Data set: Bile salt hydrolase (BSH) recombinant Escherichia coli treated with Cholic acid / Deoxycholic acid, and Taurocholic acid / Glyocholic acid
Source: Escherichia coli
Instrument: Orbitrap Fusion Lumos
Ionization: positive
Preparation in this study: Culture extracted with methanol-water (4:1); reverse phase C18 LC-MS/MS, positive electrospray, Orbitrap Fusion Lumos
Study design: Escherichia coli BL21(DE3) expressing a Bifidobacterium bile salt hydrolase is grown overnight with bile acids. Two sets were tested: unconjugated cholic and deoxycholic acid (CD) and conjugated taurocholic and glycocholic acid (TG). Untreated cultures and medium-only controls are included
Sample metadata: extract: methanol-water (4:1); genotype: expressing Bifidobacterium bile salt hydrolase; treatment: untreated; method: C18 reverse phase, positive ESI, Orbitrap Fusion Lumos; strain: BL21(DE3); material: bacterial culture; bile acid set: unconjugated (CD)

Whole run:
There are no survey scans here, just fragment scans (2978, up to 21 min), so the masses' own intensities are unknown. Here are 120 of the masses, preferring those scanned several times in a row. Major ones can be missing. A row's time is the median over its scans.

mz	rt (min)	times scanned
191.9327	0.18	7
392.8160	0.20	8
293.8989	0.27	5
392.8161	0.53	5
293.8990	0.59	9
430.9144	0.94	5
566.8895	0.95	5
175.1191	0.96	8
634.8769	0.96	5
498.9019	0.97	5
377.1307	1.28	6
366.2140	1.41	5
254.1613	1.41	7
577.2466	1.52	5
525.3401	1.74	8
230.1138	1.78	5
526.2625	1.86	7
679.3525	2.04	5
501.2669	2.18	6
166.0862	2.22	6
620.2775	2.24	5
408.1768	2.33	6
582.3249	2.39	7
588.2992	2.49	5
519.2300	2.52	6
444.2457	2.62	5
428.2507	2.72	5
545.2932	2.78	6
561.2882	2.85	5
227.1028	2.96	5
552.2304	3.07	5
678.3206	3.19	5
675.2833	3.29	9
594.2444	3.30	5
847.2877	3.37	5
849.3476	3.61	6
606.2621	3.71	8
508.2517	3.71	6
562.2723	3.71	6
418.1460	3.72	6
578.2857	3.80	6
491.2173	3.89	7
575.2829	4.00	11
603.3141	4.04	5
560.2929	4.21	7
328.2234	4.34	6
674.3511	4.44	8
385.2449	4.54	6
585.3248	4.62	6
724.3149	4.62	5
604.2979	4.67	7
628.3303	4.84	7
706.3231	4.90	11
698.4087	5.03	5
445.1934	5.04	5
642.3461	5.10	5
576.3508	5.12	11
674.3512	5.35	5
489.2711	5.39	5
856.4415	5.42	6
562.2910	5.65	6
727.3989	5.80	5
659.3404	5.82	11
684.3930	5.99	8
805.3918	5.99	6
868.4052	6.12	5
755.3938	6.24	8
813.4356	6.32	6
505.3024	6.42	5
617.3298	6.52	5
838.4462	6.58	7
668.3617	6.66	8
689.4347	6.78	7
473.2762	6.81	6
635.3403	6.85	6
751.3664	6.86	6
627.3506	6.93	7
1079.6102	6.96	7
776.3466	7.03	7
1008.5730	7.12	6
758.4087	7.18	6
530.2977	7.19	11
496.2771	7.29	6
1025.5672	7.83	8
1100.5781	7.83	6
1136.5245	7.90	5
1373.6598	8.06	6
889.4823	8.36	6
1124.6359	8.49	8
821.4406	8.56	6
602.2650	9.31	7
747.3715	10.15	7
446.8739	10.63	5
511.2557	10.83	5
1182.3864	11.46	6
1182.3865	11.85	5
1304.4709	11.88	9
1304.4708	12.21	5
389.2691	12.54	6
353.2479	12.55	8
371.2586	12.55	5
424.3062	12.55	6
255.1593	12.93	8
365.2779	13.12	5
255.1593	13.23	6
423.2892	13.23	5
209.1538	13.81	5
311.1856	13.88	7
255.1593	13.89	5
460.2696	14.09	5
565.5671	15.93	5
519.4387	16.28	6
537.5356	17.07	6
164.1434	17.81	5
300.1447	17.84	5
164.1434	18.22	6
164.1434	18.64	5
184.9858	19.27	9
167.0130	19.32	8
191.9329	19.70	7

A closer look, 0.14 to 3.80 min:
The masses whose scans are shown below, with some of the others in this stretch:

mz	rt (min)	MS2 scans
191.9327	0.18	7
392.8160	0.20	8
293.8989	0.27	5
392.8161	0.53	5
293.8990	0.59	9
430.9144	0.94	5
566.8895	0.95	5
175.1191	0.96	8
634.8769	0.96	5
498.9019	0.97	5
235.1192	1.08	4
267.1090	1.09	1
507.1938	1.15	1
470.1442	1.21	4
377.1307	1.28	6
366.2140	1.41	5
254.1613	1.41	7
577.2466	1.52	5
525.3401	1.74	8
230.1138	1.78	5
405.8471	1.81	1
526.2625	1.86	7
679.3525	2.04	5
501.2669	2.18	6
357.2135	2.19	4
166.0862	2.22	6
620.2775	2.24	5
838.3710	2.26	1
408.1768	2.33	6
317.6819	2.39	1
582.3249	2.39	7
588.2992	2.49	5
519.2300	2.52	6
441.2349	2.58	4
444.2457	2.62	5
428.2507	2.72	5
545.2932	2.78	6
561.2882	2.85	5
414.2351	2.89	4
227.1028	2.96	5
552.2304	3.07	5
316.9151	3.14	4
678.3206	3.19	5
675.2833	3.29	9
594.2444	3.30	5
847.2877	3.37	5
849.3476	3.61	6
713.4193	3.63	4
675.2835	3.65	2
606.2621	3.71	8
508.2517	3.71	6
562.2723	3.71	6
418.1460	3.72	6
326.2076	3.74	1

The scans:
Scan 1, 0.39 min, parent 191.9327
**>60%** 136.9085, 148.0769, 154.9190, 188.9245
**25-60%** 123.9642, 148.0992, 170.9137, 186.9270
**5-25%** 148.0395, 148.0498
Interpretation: Likely inorganic or metal-containing ion.

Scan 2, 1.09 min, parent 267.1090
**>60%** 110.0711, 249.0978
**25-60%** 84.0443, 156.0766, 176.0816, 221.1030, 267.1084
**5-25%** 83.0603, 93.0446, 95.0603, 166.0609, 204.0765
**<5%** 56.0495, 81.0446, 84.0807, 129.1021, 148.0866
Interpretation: Tentatively O=C1CCC(C(=O)NC(Cc2cnc[nH]2)C(=O)O)N1 or a related isomer (C11H14N4O4, [M+H]+). Likely class: Carboxylic acids and derivatives.
Peak formulas, by exact mass:
  267.1084: C11H15N4O4+ (precursor)
  249.0978: C11H13N4O3+ (H2O lost)
  221.1030: C10H13N4O2+ (CH2O2 lost)
  204.0765: C10H10N3O2+ (CH5NO2 lost)
  176.0816: C9H10N3O+ (C2H5NO3 lost)
  166.0609: C7H8N3O2+
  156.0766: C6H10N3O2+
  110.0711: C5H8N3+
  95.0603: C5H7N2+
  93.0446: C5H5N2+
  84.0807: C5H10N+
  84.0443: C4H6NO+
  83.0603: C4H7N2+
  56.0495: C3H6N+

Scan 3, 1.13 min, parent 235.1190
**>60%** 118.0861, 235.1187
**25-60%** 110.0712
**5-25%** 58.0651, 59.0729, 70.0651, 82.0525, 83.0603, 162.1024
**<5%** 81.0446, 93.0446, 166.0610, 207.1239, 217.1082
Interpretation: Ion formula C11H15N4O2+; adduct and structure open. Likely class: Carboxylic acids and derivatives.
Peak formulas, by exact mass:
  235.1187: C11H15N4O2+ (precursor)
  162.1024: C9H12N3+ (C2H3NO2 lost)
  118.0861: C5H12NO2+
  110.0712: C5H8N3+
  83.0603: C4H7N2+
  70.0651: C4H8N+
  58.0651: C3H8N+

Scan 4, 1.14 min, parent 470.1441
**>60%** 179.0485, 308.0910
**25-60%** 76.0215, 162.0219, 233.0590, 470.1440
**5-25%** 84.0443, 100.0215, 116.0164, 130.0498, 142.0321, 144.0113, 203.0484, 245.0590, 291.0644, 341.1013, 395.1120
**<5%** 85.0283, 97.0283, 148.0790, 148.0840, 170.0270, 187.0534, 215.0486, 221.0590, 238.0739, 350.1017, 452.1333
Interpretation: Ion C16H28N3O11S+, likely [M+H]+ of C16H27N3O11S; structure open. Likely class: Carboxylic acids and derivatives.
Ranked candidates for C16H27N3O11S [M+H]+:
  NC(CCC(=O)NC(CSC1OC(CO)C(O)C(O)C1O)C(=O)NCC(=O)O)C(=O)O: 0.38
  O=C(O)CNC(=O)C(CS)NC(=O)CCC(NC1OC(CO)C(O)C(O)C1O)C(=O)O: 0.17
  other: 0.45
Peak formulas, by exact mass:
  470.1440: C16H28N3O11S+ (precursor)
  395.1120: C14H23N2O9S+ (C2H5NO2 lost)
  341.1013: C11H21N2O8S+
  308.0910: C10H18N3O6S+
  291.0644: C10H15N2O6S+
  245.0590: C9H13N2O4S+
  170.0270: C7H8NO2S+
  162.0219: C5H8NO3S+
  144.0113: C5H6NO2S+
  142.0321: C6H8NOS+
  130.0498: C5H8NO3+
  116.0164: C4H6NOS+
  100.0215: C4H6NS+
  85.0283: C4H5O2+
  84.0443: C4H6NO+
  76.0215: C2H6NS+

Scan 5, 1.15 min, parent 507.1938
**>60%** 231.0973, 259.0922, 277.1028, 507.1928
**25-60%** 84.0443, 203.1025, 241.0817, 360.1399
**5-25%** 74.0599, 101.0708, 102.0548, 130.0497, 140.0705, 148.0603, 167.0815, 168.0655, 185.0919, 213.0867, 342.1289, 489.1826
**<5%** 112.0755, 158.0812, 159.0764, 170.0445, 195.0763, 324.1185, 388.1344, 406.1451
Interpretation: Ion C19H31N4O12+, likely [M+H]+ of C19H30N4O12; structure open. Likely class: Polypeptides.
Ranked candidates for C19H30N4O12 [M+H]+:
  CC(O)C(N)C(=O)NC(CCC(=O)O)C(=O)NC(CCC(=O)O)C(=O)NC(CCC(=O)O)C(=O)O (in silico): 0.11
  other: 0.89
Peak formulas, by exact mass:
  507.1928: C19H31N4O12+ (precursor)
  489.1826: C19H29N4O11+ (H2O lost)
  360.1399: C14H22N3O8+
  342.1289: C14H20N3O7+
  277.1028: C10H17N2O7+
  259.0922: C10H15N2O6+
  241.0817: C10H13N2O5+
  231.0973: C9H15N2O5+
  213.0867: C9H13N2O4+
  203.1025: C8H15N2O4+
  195.0763: C9H11N2O3+
  185.0919: C8H13N2O3+
  168.0655: C8H10NO3+
  167.0815: C8H11N2O2+
  140.0705: C7H10NO2+
  130.0497: C5H8NO3+
  102.0548: C4H8NO2+
  101.0708: C4H9N2O+
  84.0443: C4H6NO+
  74.0599: C3H8NO+

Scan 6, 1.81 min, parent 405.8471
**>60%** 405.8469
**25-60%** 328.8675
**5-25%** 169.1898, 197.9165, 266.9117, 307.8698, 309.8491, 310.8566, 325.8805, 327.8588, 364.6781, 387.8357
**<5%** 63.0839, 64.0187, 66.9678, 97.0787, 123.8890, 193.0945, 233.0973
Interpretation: Likely inorganic or metal-containing ion.

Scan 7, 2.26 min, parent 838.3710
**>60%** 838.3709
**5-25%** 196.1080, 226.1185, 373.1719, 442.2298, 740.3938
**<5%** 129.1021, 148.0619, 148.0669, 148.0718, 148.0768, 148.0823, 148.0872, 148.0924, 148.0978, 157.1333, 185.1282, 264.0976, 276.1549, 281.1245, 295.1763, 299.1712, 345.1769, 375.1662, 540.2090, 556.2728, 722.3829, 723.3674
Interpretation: Mass differences fit H3PO4 to 740.3938. Small ions: 157.1333 C8H17N2O+, 129.1021 C6H13N2O+.

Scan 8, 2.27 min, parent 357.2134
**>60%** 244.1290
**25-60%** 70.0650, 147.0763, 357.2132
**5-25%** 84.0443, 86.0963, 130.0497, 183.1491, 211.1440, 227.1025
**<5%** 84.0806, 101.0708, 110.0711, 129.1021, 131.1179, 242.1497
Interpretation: Ion C16H29N4O5+, likely [M+H]+ of C16H28N4O5; structure open.
Ranked candidates for C16H28N4O5 [M+H]+:
  Leu-Pro-Gln, CC(C)CC(N)C(=O)N1CCCC1C(=O)NC(CCC(N)=O)C(=O)O: 0.24
  Ile-Pro-Gln, CCC(C)C(N)C(=O)N1CCCC1C(=O)NC(CCC(N)=O)C(=O)O: 0.15
  other: 0.61
Peak formulas, by exact mass:
  357.2132: C16H29N4O5+ (precursor)
  244.1290: C10H18N3O4+
  242.1497: C11H20N3O3+
  227.1025: C10H15N2O4+
  211.1440: C11H19N2O2+
  183.1491: C10H19N2O+
  147.0763: C5H11N2O3+
  130.0497: C5H8NO3+
  129.1021: C6H13N2O+
  86.0963: C5H12N+
  84.0443: C4H6NO+
  70.0650: C4H8N+

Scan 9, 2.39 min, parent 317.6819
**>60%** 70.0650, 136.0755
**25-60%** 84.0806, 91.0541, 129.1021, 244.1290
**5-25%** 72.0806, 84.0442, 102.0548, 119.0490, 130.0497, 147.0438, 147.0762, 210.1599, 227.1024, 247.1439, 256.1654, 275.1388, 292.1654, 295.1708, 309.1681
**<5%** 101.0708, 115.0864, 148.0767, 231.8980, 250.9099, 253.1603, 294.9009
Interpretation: Small ions: 102.0548 C4H8NO2+, 91.0541 C7H7+, 84.0806 C5H10N+, 84.0442 C4H6NO+, 72.0806 C4H10N+, 70.0650 C4H8N+. Often a marker: 91.0541 (benzyl or tropylium), 84.0806 (lysine or pipecolate immonium), 84.0442 (glutamate or glutamine fragment); isomers are possible.

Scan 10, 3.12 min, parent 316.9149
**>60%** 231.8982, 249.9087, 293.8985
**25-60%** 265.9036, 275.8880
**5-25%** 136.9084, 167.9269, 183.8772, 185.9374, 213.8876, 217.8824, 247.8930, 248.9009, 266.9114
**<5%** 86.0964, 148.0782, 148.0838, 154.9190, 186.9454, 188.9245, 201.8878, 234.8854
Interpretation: Likely inorganic or metal-containing ion.

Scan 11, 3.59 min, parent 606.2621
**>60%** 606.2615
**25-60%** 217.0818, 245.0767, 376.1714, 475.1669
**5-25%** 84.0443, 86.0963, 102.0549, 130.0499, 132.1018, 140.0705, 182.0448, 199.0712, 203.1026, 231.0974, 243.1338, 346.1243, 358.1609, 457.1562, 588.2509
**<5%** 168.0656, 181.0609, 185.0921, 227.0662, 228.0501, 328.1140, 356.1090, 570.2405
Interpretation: Ion C24H40N5O13+, likely [M+H]+ of C24H39N5O13; structure open.
Peak formulas, by exact mass:
  606.2615: C24H40N5O13+ (precursor)
  588.2509: C24H38N5O12+ (H2O lost)
  570.2405: C24H36N5O11+ (2 H2O lost)
  475.1669: C18H27N4O11+
  457.1562: C18H25N4O10+
  376.1714: C15H26N3O8+
  358.1609: C15H24N3O7+
  356.1090: C14H18N3O8+
  346.1243: C13H20N3O8+
  328.1140: C13H18N3O7+
  245.0767: C9H13N2O6+
  243.1338: C11H19N2O4+
  231.0974: C9H15N2O5+
  228.0501: C9H10NO6+
  227.0662: C9H11N2O5+
  217.0818: C8H13N2O5+
  203.1026: C8H15N2O4+
  199.0712: C8H11N2O4+
  185.0921: C8H13N2O3+
  182.0448: C8H8NO4+
  181.0609: C8H9N2O3+
  168.0656: C8H10NO3+
  140.0705: C7H10NO2+
  132.1018: C6H14NO2+
  130.0499: C5H8NO3+
  102.0549: C4H8NO2+
  86.0963: C5H12N+
  84.0443: C4H6NO+

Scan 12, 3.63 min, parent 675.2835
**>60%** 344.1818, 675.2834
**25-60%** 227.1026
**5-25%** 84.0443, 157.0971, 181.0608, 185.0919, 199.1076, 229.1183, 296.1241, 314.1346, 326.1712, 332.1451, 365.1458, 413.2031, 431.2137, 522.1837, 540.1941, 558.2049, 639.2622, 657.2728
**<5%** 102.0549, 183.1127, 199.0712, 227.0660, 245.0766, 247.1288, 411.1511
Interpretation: Ion C27H43N6O14+, likely [M+H]+ of C27H42N6O14; structure open. Likely class: Polypeptides.
Peak formulas, by exact mass:
  675.2834: C27H43N6O14+ (precursor)
  657.2728: C27H41N6O13+ (H2O lost)
  639.2622: C27H39N6O12+ (2 H2O lost)
  540.1941: C22H30N5O11+
  431.2137: C18H31N4O8+
  413.2031: C18H29N4O7+
  411.1511: C17H23N4O8+
  365.1458: C16H21N4O6+
  344.1818: C15H26N3O6+
  332.1451: C13H22N3O7+
  326.1712: C15H24N3O5+
  314.1346: C13H20N3O6+
  296.1241: C13H18N3O5+
  247.1288: C10H19N2O5+
  229.1183: C10H17N2O4+
  227.1026: C10H15N2O4+
  199.1076: C9H15N2O3+
  199.0712: C8H11N2O4+
  185.0919: C8H13N2O3+
  183.1127: C9H15N2O2+
  181.0608: C8H9N2O3+
  157.0971: C7H13N2O2+
  102.0549: C4H8NO2+
  84.0443: C4H6NO+

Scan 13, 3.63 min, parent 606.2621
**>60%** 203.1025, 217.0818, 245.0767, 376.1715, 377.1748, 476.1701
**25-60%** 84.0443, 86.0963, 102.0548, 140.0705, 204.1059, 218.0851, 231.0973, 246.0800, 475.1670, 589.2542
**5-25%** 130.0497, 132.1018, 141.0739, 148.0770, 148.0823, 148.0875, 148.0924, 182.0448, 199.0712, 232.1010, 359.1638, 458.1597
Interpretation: Ion C24H40N5O13+, likely [M+H]+ of C24H39N5O13; structure open.
Peak formulas, by exact mass:
  475.1670: C18H27N4O11+
  376.1715: C15H26N3O8+
  245.0767: C9H13N2O6+
  231.0973: C9H15N2O5+
  217.0818: C8H13N2O5+
  203.1025: C8H15N2O4+
  199.0712: C8H11N2O4+
  182.0448: C8H8NO4+
  140.0705: C7H10NO2+
  132.1018: C6H14NO2+
  130.0497: C5H8NO3+
  102.0548: C4H8NO2+
  86.0963: C5H12N+
  84.0443: C4H6NO+

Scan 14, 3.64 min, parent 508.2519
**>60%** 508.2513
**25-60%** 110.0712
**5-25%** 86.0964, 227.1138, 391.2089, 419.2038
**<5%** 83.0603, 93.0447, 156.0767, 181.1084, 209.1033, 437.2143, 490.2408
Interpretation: Ion C22H34N7O7+, likely [M+H]+ of C22H33N7O7; structure open. Likely class: Polypeptides.
Ranked candidates for C22H33N7O7 [M+H]+:
  CCC(C)C(NC(=O)CNC(=O)C1CCC(=O)N1)C(=O)NC(Cc1cnc[nH]1)C(=O)NC(C)C(=O)O (in silico): 0.21
  other: 0.79
Peak formulas, by exact mass:
  508.2513: C22H34N7O7+ (precursor)
  437.2143: C19H29N6O6+ (C3H5NO lost)
  419.2038: C19H27N6O5+ (C3H7NO2 lost)
  391.2089: C18H27N6O4+
  227.1138: C9H15N4O3+
  209.1033: C9H13N4O2+
  110.0712: C5H8N3+
  86.0964: C5H12N+
  83.0603: C4H7N2+

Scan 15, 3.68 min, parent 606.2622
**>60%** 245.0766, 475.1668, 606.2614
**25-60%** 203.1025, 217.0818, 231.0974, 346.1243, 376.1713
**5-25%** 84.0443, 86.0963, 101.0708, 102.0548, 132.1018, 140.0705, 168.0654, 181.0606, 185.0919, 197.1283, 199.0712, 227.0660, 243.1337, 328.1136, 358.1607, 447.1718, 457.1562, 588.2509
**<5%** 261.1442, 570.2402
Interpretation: Ion C24H40N5O13+, likely [M+H]+ of C24H39N5O13; structure open.
Ranked candidates for C24H39N5O13 [M+H]+:
  CCC(C)C(NC(=O)C(CCC(=O)O)NC(=O)C(CC(=O)O)NC(=O)C(CCC(=O)O)NC(=O)C(N)C(C)O)C(=O)O (in silico): 0.06
  CC(C)CC(NC(=O)C(CCC(=O)O)NC(=O)C(CC(=O)O)NC(=O)C(CCC(=O)O)NC(=O)C(N)C(C)O)C(=O)O (in silico): 0.04
  other: 0.90
Peak formulas, by exact mass:
  606.2614: C24H40N5O13+ (precursor)
  588.2509: C24H38N5O12+ (H2O lost)
  570.2402: C24H36N5O11+ (2 H2O lost)
  475.1668: C18H27N4O11+
  457.1562: C18H25N4O10+
  447.1718: C17H27N4O10+
  376.1713: C15H26N3O8+
  358.1607: C15H24N3O7+
  346.1243: C13H20N3O8+
  328.1136: C13H18N3O7+
  261.1442: C11H21N2O5+
  245.0766: C9H13N2O6+
  243.1337: C11H19N2O4+
  231.0974: C9H15N2O5+
  227.0660: C9H11N2O5+
  217.0818: C8H13N2O5+
  203.1025: C8H15N2O4+
  199.0712: C8H11N2O4+
  197.1283: C10H17N2O2+
  185.0919: C8H13N2O3+
  181.0606: C8H9N2O3+
  168.0654: C8H10NO3+
  140.0705: C7H10NO2+
  132.1018: C6H14NO2+
  102.0548: C4H8NO2+
  101.0708: C4H9N2O+
  86.0963: C5H12N+
  84.0443: C4H6NO+

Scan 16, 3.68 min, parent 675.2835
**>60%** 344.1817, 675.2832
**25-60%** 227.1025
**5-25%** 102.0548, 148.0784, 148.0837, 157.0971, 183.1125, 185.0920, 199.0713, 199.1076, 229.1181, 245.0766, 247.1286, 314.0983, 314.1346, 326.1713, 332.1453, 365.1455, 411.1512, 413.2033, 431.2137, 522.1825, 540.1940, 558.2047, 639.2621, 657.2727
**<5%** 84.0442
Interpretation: Ion C27H43N6O14+, likely [M+H]+ of C27H42N6O14; structure open. Likely class: Polypeptides.
Peak formulas, by exact mass:
  675.2832: C27H43N6O14+ (precursor)
  657.2727: C27H41N6O13+ (H2O lost)
  639.2621: C27H39N6O12+ (2 H2O lost)
  558.2047: C22H32N5O12+
  540.1940: C22H30N5O11+
  522.1825: C21H32NO14+
  431.2137: C18H31N4O8+
  413.2033: C18H29N4O7+
  411.1512: C17H23N4O8+
  365.1455: C16H21N4O6+
  344.1817: C15H26N3O6+
  332.1453: C13H22N3O7+
  326.1713: C15H24N3O5+
  314.1346: C13H20N3O6+
  314.0983: C12H16N3O7+
  247.1286: C10H19N2O5+
  245.0766: C9H13N2O6+
  229.1181: C10H17N2O4+
  227.1025: C10H15N2O4+
  199.1076: C9H15N2O3+
  199.0713: C8H11N2O4+
  185.0920: C8H13N2O3+
  183.1125: C9H15N2O2+
  157.0971: C7H13N2O2+
  102.0548: C4H8NO2+
  84.0442: C4H6NO+

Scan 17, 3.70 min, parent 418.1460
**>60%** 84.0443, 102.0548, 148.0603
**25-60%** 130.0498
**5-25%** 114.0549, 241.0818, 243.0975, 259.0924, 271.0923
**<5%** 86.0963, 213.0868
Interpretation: Ion C16H24N3O10+, likely [M+H]+ of C16H23N3O10; structure open.
Peak formulas, by exact mass:
  271.0923: C11H15N2O6+
  259.0924: C10H15N2O6+
  243.0975: C10H15N2O5+
  241.0818: C10H13N2O5+
  130.0498: C5H8NO3+
  114.0549: C5H8NO2+
  102.0548: C4H8NO2+
  84.0443: C4H6NO+

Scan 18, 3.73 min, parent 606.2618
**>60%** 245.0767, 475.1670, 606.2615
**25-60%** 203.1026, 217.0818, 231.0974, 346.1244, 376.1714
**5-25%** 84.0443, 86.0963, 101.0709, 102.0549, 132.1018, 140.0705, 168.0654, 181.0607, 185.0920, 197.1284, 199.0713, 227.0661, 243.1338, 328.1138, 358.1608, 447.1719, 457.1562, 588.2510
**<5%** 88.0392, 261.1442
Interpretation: Ion C24H40N5O13+, likely [M+H]+ of C24H39N5O13; structure open.
Peak formulas, by exact mass:
  606.2615: C24H40N5O13+ (precursor)
  588.2510: C24H38N5O12+ (H2O lost)
  475.1670: C18H27N4O11+
  457.1562: C18H25N4O10+
  447.1719: C17H27N4O10+
  376.1714: C15H26N3O8+
  358.1608: C15H24N3O7+
  346.1244: C13H20N3O8+
  328.1138: C13H18N3O7+
  261.1442: C11H21N2O5+
  245.0767: C9H13N2O6+
  243.1338: C11H19N2O4+
  231.0974: C9H15N2O5+
  227.0661: C9H11N2O5+
  217.0818: C8H13N2O5+
  203.1026: C8H15N2O4+
  199.0713: C8H11N2O4+
  197.1284: C10H17N2O2+
  185.0920: C8H13N2O3+
  181.0607: C8H9N2O3+
  168.0654: C8H10NO3+
  140.0705: C7H10NO2+
  132.1018: C6H14NO2+
  102.0549: C4H8NO2+
  101.0709: C4H9N2O+
  88.0392: C3H6NO2+
  86.0963: C5H12N+
  84.0443: C4H6NO+

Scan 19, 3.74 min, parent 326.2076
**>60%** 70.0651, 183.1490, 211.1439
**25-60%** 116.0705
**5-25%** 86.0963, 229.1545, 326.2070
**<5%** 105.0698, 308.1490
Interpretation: Ion formula C16H28N3O4+; adduct and structure open. Likely class: Carboxylic acids and derivatives. Possibly formed in the source.
Peak formulas, by exact mass:
  326.2070: C16H28N3O4+ (precursor)
  229.1545: C11H21N2O3+ (C5H7NO lost)
  211.1439: C11H19N2O2+
  183.1490: C10H19N2O+
  116.0705: C5H10NO2+
  86.0963: C5H12N+
  70.0651: C4H8N+

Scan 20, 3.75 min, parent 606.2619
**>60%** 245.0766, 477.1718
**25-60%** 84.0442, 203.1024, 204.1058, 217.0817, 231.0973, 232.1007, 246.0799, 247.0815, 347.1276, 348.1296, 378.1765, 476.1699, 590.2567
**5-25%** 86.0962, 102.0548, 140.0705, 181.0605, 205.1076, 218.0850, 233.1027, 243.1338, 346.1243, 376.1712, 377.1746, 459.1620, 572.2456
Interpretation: Ion C24H40N5O13+, likely [M+H]+ of C24H39N5O13; structure open.
Peak formulas, by exact mass:
  477.1718: C19H29N2O12+
  459.1620: C22H25N3O8+•
  376.1712: C15H26N3O8+
  348.1296: C14H22NO9+
  346.1243: C13H20N3O8+
  245.0766: C9H13N2O6+
  243.1338: C11H19N2O4+
  231.0973: C9H15N2O5+
  217.0817: C8H13N2O5+
  203.1024: C8H15N2O4+
  181.0605: C8H9N2O3+
  140.0705: C7H10NO2+
  102.0548: C4H8NO2+
  86.0962: C5H12N+
  84.0442: C4H6NO+

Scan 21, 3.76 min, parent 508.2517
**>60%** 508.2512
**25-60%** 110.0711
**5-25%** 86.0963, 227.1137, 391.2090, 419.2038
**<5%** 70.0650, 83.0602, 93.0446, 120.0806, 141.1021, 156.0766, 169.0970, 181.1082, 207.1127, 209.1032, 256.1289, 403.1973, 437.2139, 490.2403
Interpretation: Ion C22H34N7O7+, likely [M+H]+ of C22H33N7O7; structure open. Likely class: Polypeptides.
Ranked candidates for C22H33N7O7 [M+H]+:
  CCC(C)C(NC(=O)CNC(=O)C1CCC(=O)N1)C(=O)NC(Cc1cnc[nH]1)C(=O)NC(C)C(=O)O (in silico): 0.21
  other: 0.79
Peak formulas, by exact mass:
  508.2512: C22H34N7O7+ (precursor)
  490.2403: C22H32N7O6+ (H2O lost)
  437.2139: C19H29N6O6+ (C3H5NO lost)
  419.2038: C19H27N6O5+ (C3H7NO2 lost)
  391.2090: C18H27N6O4+
  227.1137: C9H15N4O3+
  209.1032: C9H13N4O2+
  110.0711: C5H8N3+
  86.0963: C5H12N+
  83.0602: C4H7N2+
  70.0650: C4H8N+

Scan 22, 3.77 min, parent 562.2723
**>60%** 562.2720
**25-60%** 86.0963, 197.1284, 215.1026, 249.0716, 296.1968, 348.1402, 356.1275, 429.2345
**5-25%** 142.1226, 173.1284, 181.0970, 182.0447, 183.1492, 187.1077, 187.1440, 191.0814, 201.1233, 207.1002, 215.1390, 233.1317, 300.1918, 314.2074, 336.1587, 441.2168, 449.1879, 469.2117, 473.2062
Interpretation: Ion C23H40N5O11+, likely [M+H]+ of C23H39N5O11; structure open. Likely class: Carboxylic acids and derivatives.
Peak formulas, by exact mass:
  562.2720: C23H40N5O11+ (precursor)
  449.1879: C17H29N4O10+
  429.2345: C19H33N4O7+
  348.1402: C13H22N3O8+
  336.1587: C21H22NO3+
  314.2074: C15H28N3O4+
  300.1918: C14H26N3O4+
  296.1968: C15H26N3O3+
  249.0716: C8H13N2O7+
  233.1317: C18H17+
  215.1390: C10H19N2O3+
  215.1026: C9H15N2O4+
  207.1002: C10H13N3O2+•
  201.1233: C9H17N2O3+
  197.1284: C10H17N2O2+
  191.0814: C10H11N2O2+
  187.1440: C9H19N2O2+
  187.1077: C8H15N2O3+
  183.1492: C10H19N2O+
  182.0447: C8H8NO4+
  181.0970: C9H13N2O2+
  173.1284: C8H17N2O2+
  142.1226: C8H16NO+
  86.0963: C5H12N+

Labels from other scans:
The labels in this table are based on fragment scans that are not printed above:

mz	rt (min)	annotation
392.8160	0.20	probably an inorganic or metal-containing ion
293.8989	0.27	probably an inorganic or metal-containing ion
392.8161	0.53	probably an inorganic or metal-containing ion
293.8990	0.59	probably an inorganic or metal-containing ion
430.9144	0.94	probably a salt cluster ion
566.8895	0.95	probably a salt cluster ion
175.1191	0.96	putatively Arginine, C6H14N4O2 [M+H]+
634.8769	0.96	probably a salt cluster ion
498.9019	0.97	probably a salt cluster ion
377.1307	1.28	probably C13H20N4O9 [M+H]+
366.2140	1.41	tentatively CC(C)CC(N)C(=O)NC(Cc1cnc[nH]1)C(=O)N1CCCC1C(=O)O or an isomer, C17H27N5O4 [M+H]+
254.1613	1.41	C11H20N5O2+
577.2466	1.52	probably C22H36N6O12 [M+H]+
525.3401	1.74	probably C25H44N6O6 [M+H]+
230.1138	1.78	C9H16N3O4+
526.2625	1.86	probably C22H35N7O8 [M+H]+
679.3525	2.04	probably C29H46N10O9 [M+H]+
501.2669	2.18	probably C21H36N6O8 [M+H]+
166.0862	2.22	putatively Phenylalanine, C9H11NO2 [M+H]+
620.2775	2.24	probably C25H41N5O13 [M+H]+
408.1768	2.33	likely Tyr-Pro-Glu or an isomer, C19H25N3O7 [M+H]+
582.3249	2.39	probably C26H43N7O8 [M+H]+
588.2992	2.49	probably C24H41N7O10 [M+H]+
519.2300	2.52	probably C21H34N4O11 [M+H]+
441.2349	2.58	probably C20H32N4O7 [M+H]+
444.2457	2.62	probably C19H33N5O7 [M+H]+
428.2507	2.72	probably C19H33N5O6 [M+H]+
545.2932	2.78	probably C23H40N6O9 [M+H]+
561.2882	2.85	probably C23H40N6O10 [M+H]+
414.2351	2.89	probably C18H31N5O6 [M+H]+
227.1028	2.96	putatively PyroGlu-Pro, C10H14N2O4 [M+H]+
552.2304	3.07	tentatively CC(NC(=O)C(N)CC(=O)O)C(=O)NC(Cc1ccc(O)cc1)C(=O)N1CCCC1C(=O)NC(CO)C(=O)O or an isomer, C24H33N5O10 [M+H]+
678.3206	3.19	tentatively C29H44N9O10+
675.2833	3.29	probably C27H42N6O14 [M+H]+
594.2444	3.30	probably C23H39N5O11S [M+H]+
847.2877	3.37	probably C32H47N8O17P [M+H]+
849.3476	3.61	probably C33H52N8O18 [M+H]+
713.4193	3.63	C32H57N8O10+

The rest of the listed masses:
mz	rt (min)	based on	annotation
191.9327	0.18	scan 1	probably an inorganic or metal-containing ion
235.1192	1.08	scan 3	C11H15N4O2+
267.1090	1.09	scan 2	tentatively O=C1CCC(C(=O)NC(Cc2cnc[nH]2)C(=O)O)N1 or an isomer, C11H14N4O4 [M+H]+
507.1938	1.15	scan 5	probably C19H30N4O12 [M+H]+
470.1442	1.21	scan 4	probably C16H27N3O11S [M+H]+
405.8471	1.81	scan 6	probably an inorganic or metal-containing ion
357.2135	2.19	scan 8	probably C16H28N4O5 [M+H]+
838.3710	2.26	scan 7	not assigned
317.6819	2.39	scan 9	not assigned
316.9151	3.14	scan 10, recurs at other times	probably an inorganic or metal-containing ion (perhaps background, or a peak's tail)
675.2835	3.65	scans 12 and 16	probably C27H42N6O14 [M+H]+
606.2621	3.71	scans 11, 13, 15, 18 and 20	probably C24H39N5O13 [M+H]+
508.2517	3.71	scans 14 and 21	probably C22H33N7O7 [M+H]+
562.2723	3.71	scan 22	probably C23H39N5O11 [M+H]+
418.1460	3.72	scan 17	probably C16H23N3O10 [M+H]+
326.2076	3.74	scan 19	C16H28N3O4+